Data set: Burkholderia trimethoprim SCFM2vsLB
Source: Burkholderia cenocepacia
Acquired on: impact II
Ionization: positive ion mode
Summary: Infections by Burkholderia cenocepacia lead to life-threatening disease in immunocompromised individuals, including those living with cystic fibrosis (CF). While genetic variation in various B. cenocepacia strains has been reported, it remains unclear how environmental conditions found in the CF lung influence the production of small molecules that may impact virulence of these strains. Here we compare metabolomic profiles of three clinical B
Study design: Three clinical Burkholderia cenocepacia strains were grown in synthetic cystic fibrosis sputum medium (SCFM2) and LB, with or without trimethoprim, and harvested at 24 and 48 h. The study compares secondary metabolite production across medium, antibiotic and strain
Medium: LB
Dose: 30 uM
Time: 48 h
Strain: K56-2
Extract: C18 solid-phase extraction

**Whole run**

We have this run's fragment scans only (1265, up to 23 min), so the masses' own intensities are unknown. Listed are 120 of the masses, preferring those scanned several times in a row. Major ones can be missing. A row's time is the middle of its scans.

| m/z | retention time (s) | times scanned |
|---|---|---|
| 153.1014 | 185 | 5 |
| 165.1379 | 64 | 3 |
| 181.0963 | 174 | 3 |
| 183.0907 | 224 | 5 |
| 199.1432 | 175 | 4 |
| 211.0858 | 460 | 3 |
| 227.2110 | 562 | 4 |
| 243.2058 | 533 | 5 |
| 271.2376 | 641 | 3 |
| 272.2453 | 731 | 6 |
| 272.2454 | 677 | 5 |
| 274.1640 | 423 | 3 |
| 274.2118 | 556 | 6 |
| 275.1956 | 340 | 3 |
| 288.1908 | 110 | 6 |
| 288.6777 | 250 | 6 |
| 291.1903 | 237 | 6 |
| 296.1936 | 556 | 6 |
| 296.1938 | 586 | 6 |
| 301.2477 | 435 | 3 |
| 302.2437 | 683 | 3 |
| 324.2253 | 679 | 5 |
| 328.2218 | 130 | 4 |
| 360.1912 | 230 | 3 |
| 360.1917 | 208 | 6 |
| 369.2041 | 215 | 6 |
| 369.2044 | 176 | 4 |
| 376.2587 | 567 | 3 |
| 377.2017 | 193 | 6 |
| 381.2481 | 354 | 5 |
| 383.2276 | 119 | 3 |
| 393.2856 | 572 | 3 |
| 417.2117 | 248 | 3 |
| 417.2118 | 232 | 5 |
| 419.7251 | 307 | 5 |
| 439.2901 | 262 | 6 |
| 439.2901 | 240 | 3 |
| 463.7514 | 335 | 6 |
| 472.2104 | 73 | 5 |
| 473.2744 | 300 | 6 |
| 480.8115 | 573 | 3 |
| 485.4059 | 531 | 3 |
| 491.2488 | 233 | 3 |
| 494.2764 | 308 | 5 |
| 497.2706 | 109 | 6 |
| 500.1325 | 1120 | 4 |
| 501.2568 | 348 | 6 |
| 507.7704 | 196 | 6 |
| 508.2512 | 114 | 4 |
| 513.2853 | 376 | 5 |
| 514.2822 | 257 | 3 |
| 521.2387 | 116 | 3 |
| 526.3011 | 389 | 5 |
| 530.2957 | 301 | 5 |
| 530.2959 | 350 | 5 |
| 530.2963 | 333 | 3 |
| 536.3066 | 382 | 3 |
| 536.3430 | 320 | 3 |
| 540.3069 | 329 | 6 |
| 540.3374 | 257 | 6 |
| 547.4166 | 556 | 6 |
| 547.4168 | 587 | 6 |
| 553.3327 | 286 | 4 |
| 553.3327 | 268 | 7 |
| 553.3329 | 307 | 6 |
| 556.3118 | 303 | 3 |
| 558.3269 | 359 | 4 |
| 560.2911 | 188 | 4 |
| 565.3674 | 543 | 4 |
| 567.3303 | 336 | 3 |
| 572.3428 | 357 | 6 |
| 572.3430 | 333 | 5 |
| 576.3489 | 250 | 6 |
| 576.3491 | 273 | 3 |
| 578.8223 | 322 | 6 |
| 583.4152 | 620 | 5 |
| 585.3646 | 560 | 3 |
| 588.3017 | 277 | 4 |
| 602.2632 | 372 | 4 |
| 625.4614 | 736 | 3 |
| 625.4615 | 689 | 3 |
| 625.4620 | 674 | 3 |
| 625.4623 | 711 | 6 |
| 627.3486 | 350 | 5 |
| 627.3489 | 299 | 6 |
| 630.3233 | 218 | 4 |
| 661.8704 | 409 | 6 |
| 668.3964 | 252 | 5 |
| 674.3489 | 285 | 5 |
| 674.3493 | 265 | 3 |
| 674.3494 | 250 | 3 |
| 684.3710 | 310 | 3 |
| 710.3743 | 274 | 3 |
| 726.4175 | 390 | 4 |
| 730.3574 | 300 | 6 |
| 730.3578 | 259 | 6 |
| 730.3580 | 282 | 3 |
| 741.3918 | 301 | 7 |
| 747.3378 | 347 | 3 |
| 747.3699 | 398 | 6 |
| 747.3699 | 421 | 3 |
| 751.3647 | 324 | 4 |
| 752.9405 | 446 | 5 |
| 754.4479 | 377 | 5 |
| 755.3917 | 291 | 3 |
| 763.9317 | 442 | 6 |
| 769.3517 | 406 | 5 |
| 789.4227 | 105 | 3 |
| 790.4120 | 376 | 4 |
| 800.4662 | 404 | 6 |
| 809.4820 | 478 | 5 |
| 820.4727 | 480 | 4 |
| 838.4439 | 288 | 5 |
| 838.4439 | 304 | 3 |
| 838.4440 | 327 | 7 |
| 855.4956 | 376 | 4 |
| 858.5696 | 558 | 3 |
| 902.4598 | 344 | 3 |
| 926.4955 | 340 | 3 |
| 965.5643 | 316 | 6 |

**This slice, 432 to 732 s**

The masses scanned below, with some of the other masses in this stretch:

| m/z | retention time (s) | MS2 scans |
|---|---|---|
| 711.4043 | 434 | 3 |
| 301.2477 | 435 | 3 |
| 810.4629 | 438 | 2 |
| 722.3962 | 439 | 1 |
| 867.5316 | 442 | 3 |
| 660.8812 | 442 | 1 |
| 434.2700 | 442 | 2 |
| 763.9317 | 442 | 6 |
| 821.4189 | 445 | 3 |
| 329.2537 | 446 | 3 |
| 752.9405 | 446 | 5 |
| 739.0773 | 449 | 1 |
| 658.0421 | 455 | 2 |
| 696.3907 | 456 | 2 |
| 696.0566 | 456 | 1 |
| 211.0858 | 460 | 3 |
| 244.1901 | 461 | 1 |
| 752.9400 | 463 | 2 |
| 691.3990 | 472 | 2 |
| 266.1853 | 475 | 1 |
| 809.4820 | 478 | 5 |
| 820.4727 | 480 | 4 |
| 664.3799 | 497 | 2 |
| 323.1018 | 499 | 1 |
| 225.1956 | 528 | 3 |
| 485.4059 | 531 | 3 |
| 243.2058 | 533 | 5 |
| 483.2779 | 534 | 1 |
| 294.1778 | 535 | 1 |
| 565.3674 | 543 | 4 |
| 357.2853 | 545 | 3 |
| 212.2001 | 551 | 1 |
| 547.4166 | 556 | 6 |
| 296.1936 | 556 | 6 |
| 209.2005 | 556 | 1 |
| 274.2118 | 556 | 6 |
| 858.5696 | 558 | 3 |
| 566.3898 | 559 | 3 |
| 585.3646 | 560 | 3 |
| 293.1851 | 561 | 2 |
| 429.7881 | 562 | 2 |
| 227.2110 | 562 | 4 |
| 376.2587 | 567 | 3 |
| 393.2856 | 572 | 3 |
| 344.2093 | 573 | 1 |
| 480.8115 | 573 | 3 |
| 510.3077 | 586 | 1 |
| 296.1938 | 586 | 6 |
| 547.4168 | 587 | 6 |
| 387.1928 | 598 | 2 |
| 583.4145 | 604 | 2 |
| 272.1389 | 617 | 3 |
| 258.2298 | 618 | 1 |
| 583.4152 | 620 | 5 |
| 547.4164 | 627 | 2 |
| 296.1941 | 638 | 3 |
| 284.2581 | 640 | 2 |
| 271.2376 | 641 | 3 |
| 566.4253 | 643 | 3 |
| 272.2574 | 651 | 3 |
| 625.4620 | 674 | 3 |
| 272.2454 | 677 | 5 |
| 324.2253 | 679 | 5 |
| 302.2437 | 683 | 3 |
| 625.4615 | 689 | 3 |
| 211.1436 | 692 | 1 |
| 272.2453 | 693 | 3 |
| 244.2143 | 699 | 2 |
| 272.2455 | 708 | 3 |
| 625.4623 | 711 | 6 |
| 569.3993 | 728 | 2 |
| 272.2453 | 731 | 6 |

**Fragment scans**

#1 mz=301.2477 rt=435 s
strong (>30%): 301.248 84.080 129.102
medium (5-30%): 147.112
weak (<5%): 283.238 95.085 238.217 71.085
Fragment formulas: 283.238 C16H31N2O2+, 147.112 C6H15N2O2+, 129.102 C6H13N2O+, 84.080 C5H10N+. [M+H]+ of Lys-C10:0 (C16H32N2O3); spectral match. CCCCCCCCCC(=O)NC(CCCCN)C(=O)O The spectrum does not separate it from C10:0 N-Acyl Lysine (CCCCCCCCCC(=O)NCCCCC(N)C(=O)O).

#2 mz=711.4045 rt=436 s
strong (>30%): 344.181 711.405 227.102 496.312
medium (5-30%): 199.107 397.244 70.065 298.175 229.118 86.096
Fragments with one fitting formula: 86.096 C5H12N+, 70.065 C4H8N+.

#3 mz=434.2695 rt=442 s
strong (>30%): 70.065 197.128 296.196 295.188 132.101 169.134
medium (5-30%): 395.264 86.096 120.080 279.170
Fragments with one fitting formula: 86.096 C5H12N+, 70.065 C4H8N+.

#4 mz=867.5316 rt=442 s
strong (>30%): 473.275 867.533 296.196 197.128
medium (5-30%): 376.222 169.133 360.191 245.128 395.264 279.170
Fragment formulas: 197.128 C10H17N2O2+, 169.133 C9H17N2O+. Tentative composition C45H71N8O9+. (p = 0.66)

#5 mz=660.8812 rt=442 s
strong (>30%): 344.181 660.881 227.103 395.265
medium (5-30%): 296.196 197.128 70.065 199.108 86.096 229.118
Fragments with one fitting formula: 86.096 C5H12N+, 70.065 C4H8N+.

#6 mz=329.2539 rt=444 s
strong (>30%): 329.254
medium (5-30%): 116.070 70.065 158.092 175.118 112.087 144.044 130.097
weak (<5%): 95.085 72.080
Fragment formulas: 175.118 C6H15N4O2+, 158.092 C6H12N3O2+, 144.044 C9H6NO+, 116.070 C5H10NO2+, 112.087 C5H10N3+, 70.065 C4H8N+. Ion C16H33N4O3+, likely [M+H]+ of C16H32N4O3; structure open. (p = 0.99) Likely class: Carboxylic acids and derivatives.

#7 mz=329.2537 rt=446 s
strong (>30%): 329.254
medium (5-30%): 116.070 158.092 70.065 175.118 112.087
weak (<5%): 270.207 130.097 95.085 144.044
Assigned ions: 158.092 C6H12N3O2+, 116.070 C5H10NO2+. Ion C16H33N4O3+, likely [M+H]+ of C16H32N4O3; structure open. (p = 0.99) Likely class: Carboxylic acids and derivatives.

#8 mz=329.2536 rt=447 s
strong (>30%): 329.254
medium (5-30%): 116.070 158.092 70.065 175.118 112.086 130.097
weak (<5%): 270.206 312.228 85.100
Peaks explained: 158.092 C6H12N3O2+, 116.070 C5H10NO2+, 70.065 C4H8N+. Ion C16H33N4O3+, likely [M+H]+ of C16H32N4O3; structure open. (p = 0.99) Likely class: Carboxylic acids and derivatives.

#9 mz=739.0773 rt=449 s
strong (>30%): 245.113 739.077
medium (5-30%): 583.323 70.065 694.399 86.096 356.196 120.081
Fragments with one fitting formula: 86.096 C5H12N+, 70.065 C4H8N+.

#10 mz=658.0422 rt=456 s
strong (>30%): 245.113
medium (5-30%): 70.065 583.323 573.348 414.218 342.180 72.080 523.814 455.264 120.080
Fragments with one fitting formula: 72.080 C4H10N+, 70.065 C4H8N+.

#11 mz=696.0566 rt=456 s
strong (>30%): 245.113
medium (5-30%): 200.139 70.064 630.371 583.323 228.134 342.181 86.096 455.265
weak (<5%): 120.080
Fragments with one fitting formula: 86.096 C5H12N+, 70.064 C4H8N+.

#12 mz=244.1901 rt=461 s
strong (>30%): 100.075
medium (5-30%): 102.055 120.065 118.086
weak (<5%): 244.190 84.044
Fragments: 102.055 C4H8NO2+, 100.075 C5H10NO+. Ion C13H26NO3+, likely [M+H]+ of C13H25NO3; structure open. (p = 0.99).
Chance of each structure for C13H25NO3 [M+H]+: Val-C8:0, CCCCCCCC(=O)NC(C(=O)O)C(C)C 0.26; 5-(octanoylamino)pentanoic acid, CCCCCCCC(=O)NCCCCC(=O)O (in silico) 0.05; other 0.69

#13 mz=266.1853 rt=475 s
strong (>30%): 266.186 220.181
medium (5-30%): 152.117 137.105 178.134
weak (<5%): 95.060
Fragments: 220.181 C13H22N3+, 178.134 C10H16N3+, 152.117 C8H14N3+, 137.105 C8H13N2+, 95.060 C5H7N2+. Ion C14H24N3O2+, likely [M+H]+ of C14H23N3O2; structure open. (p = 0.92) Likely class: Carboxylic acids and derivatives.

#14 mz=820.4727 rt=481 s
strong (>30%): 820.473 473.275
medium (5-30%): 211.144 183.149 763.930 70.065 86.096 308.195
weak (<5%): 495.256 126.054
Fragments with one fitting formula: 86.096 C5H12N+, 70.065 C4H8N+.

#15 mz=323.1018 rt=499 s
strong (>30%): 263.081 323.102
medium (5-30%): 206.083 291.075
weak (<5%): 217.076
Peaks explained: 291.075 C17H11N2O3+, 263.081 C16H11N2O2+. Ion C18H15N2O4+, likely [M+H]+ of C18H14N2O4; structure open. (p = 0.99)

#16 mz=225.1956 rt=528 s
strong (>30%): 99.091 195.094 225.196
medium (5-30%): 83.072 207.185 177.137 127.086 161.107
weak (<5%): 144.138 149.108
Assigned ions: 207.185 C13H23N2+, 177.137 C11H17N2+, 127.086 C6H11N2O+, 99.091 C5H11N2+. Ion formula C13H25N2O+; adduct and structure open. (p = 0.98)

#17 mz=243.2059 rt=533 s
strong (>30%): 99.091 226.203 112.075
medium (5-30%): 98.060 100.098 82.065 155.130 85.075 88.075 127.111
Ion formula C13H27N2O2+; adduct and structure open. This ion alone may not settle the call. (p = 0.90)

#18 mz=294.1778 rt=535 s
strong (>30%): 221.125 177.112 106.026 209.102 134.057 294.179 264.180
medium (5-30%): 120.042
Candidate ion formulas, none certain: C15H24N3O3+, score 0.15.

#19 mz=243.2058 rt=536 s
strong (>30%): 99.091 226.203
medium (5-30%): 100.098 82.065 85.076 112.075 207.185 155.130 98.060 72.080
Ion formula C13H27N2O2+; adduct and structure open. This ion alone may not settle the call. (p = 0.95)

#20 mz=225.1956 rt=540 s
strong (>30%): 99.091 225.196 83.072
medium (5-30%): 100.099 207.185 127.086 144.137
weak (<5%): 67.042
Assigned ions: 207.185 C13H23N2+, 99.091 C5H11N2+. Ion formula C13H25N2O+; adduct and structure open. (p = 0.99).
Chance of each structure for C13H24N2O [M+H]+: N-(cyclopentylideneamino)octanamide, CCCCCCCC(=O)NN=C1CCCC1 0.10; CCCC(CCC)C(=O)NN=C1CCCC1 (in silico) 0.03; other 0.87

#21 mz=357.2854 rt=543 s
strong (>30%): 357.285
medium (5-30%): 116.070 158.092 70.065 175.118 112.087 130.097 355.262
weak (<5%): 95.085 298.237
Fragments: 158.092 C6H12N3O2+, 116.070 C5H10NO2+. C18H36N4O3, [M+H]+: Arg-C12:0 or an isomer (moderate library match). CCCCCCCCCCCC(=O)NC(CCCNC(=N)N)C(=O)O Chain, branch and double-bond positions are not determined. Belongs to Carboxylic acids and derivatives.

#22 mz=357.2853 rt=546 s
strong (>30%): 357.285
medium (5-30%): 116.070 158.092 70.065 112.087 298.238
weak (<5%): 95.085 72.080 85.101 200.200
Peaks explained: 298.238 C17H32NO3+, 158.092 C6H12N3O2+, 116.070 C5H10NO2+, 112.087 C5H10N3+, 95.085 C7H11+, 70.065 C4H8N+. Tentative: Arg-C12:0 (C18H36N4O3, [M+H]+), CCCCCCCCCCCC(=O)NC(CCCNC(=N)N)C(=O)O, or a close isomer. Branching and double-bond position are not determined by this spectrum. (Carboxylic acids and derivatives)

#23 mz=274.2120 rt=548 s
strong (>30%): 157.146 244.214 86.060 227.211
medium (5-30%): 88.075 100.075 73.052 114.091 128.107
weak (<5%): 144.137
Assigned ions: 88.075 C4H10NO+, 86.060 C4H8NO+. Level 2: Fragin | C13H27N3O3 | [M+H]+ | CCCCCCCC(=O)NCC(C(C)C)[N+]([O-])=NO. (Organonitrogen compounds)

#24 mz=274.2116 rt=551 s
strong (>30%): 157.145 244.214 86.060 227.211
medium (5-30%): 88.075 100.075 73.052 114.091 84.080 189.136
Assigned product ions: 114.091 C6H12NO+, 100.075 C5H10NO+, 88.075 C4H10NO+, 86.060 C4H8NO+, 84.080 C5H10N+. Putatively Fragin (C13H27N3O3, [M+H]+): CCCCCCCC(=O)NCC(C(C)C)[N+]([O-])=NO

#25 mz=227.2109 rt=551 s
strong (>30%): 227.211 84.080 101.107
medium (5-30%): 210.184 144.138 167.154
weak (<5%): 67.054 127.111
Assigned ions: 101.107 C5H13N2+, 84.080 C5H10N+. Ion formula C13H27N2O+; adduct and structure open. (p = 1.00)

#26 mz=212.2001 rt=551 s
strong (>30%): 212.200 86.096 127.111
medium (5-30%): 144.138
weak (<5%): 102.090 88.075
Assigned ions: 144.138 C8H18NO+, 127.111 C8H15O+, 102.090 C5H12NO+, 88.075 C4H10NO+, 86.096 C5H12N+. Ion C13H26NO+, likely [M+H]+ of C13H25NO; structure open. (p = 0.92).
Chance of each structure for C13H25NO [M+H]+: N-cyclopentyloctanamide, CCCCCCCC(=O)NC1CCCC1 0.14; N-[(E)-pent-3-enyl]octanamide, CC=CCCNC(=O)CCCCCCC 0.10; other 0.76

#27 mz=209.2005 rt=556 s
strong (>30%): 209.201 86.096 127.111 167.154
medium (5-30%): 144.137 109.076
Neutral losses: C3H6 to 167.154. Assigned product ions: 167.154 C10H19N2+, 109.076 C6H9N2+, 86.096 C5H12N+. Tentative composition C13H25N2+. (p = 0.87)

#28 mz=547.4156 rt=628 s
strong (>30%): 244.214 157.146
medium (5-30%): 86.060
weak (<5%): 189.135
Tentative composition C26H55N6O6+. This ion alone may not settle the call. (p = 0.75)

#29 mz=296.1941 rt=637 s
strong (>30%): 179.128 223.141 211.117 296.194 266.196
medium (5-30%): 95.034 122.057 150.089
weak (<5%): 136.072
Candidate ion formulas, none certain: C15H26N3O3+, score 0.15.

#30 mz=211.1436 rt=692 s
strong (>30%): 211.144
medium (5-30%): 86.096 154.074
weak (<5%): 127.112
Fragment formulas: 127.112 C8H15O+, 86.096 C5H12N+. Ion C11H19N2O2+, likely [M+H]+ of C11H18N2O2; structure open. (p = 0.71)

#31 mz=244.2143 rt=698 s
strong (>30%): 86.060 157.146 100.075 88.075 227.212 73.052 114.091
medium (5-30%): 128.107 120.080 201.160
No annotation.

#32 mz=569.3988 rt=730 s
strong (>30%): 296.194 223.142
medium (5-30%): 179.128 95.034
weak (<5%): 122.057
Tentative composition C26H54N6NaO6+. (p = 0.76)

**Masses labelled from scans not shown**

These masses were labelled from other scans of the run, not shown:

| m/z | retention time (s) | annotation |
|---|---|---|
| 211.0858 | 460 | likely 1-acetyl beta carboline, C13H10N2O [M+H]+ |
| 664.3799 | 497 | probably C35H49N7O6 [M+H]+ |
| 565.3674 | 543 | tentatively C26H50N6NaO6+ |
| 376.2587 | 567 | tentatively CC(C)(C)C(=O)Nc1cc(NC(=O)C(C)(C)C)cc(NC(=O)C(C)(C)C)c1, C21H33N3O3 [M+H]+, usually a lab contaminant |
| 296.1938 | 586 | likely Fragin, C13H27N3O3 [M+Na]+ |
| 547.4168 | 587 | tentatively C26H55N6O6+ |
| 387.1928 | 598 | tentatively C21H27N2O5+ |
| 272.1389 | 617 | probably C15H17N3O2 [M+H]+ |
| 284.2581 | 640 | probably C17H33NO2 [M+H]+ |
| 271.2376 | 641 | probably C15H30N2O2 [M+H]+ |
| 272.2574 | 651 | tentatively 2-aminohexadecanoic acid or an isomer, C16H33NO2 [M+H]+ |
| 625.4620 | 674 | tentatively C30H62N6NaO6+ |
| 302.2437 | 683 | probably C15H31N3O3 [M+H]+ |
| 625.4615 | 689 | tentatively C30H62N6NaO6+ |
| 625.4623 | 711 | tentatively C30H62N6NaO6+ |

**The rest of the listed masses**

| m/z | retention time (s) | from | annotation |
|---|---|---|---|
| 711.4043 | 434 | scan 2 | unknown |
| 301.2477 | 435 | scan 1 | putatively Lys-C10:0 or an isomer, C16H32N2O3 [M+H]+ |
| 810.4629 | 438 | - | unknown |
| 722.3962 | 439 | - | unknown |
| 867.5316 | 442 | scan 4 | tentatively C45H71N8O9+ |
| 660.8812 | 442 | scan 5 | unknown |
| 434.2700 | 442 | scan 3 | unknown |
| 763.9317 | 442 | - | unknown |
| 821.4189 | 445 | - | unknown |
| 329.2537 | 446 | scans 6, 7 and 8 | probably C16H32N4O3 [M+H]+ |
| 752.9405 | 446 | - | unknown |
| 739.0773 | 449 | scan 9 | unknown |
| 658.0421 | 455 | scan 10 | unknown |
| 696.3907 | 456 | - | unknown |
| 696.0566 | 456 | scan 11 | unknown |
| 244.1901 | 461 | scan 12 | probably C13H25NO3 [M+H]+ |
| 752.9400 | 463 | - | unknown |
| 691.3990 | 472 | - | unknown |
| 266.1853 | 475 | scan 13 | probably C14H23N3O2 [M+H]+ |
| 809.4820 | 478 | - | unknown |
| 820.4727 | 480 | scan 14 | unknown |
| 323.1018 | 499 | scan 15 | probably C18H14N2O4 [M+H]+ |
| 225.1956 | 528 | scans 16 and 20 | C13H25N2O+ |
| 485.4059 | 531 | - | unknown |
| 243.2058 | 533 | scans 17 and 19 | probably C13H27N2O2+ |
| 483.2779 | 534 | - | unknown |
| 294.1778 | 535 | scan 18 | unknown |
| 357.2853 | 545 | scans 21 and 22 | tentatively Arg-C12:0 or an isomer, C18H36N4O3 [M+H]+ |
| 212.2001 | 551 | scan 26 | probably C13H25NO [M+H]+ |
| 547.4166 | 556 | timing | probably [2M+H]+ of the molecule that gives 274.2118 (putatively Fragin) |
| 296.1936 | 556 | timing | probably [M+Na]+ of the molecule that gives 274.2118 (putatively Fragin) |
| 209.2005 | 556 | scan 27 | tentatively C13H25N2+ |
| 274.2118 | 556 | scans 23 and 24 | putatively Fragin, C13H27N3O3 [M+H]+ |
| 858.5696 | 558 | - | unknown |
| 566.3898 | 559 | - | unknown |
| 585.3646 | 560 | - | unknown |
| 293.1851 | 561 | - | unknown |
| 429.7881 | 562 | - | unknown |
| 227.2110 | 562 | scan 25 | C13H27N2O+ |
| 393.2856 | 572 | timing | probably [M+NH4]+ of the molecule that gives 376.2587 (C21H33N3O3), usually a lab contaminant |
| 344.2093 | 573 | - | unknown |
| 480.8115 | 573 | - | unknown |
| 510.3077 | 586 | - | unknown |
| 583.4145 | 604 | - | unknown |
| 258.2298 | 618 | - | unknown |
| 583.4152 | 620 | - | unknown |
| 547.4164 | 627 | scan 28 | tentatively C26H55N6O6+ |
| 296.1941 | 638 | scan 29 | unknown |
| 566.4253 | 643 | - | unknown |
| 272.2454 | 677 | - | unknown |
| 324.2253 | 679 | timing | probably [M+Na]+ of the molecule that gives 302.2437 (C15H31N3O3) |
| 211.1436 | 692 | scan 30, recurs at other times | probably C11H18N2O2 [M+H]+ (perhaps background, or a peak's tail) |
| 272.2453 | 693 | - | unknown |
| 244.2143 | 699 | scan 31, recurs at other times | unknown (perhaps background, or a peak's tail) |
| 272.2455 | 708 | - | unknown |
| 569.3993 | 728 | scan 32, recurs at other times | tentatively C26H54N6NaO6+ (perhaps background, or a peak's tail) |
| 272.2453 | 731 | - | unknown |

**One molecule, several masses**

- At 556 s, 3 masses probably come from one molecule, putatively Fragin (C13H27N3O3): 274.2118 [M+H]+, 296.1936 [M+Na]+ and 547.4166 [2M+H]+.
- At 567 s, 2 masses probably come from one molecule, tentatively CC(C)(C)C(=O)Nc1cc(NC(=O)C(C)(C)C)cc(NC(=O)C(C)(C)C)c1 (C21H33N3O3), usually a lab contaminant: 376.2587 [M+H]+ and 393.2856 [M+NH4]+.
- At 683 s, 2 masses probably come from one molecule, C15H31N3O3: 302.2437 [M+H]+ and 324.2253 [M+Na]+.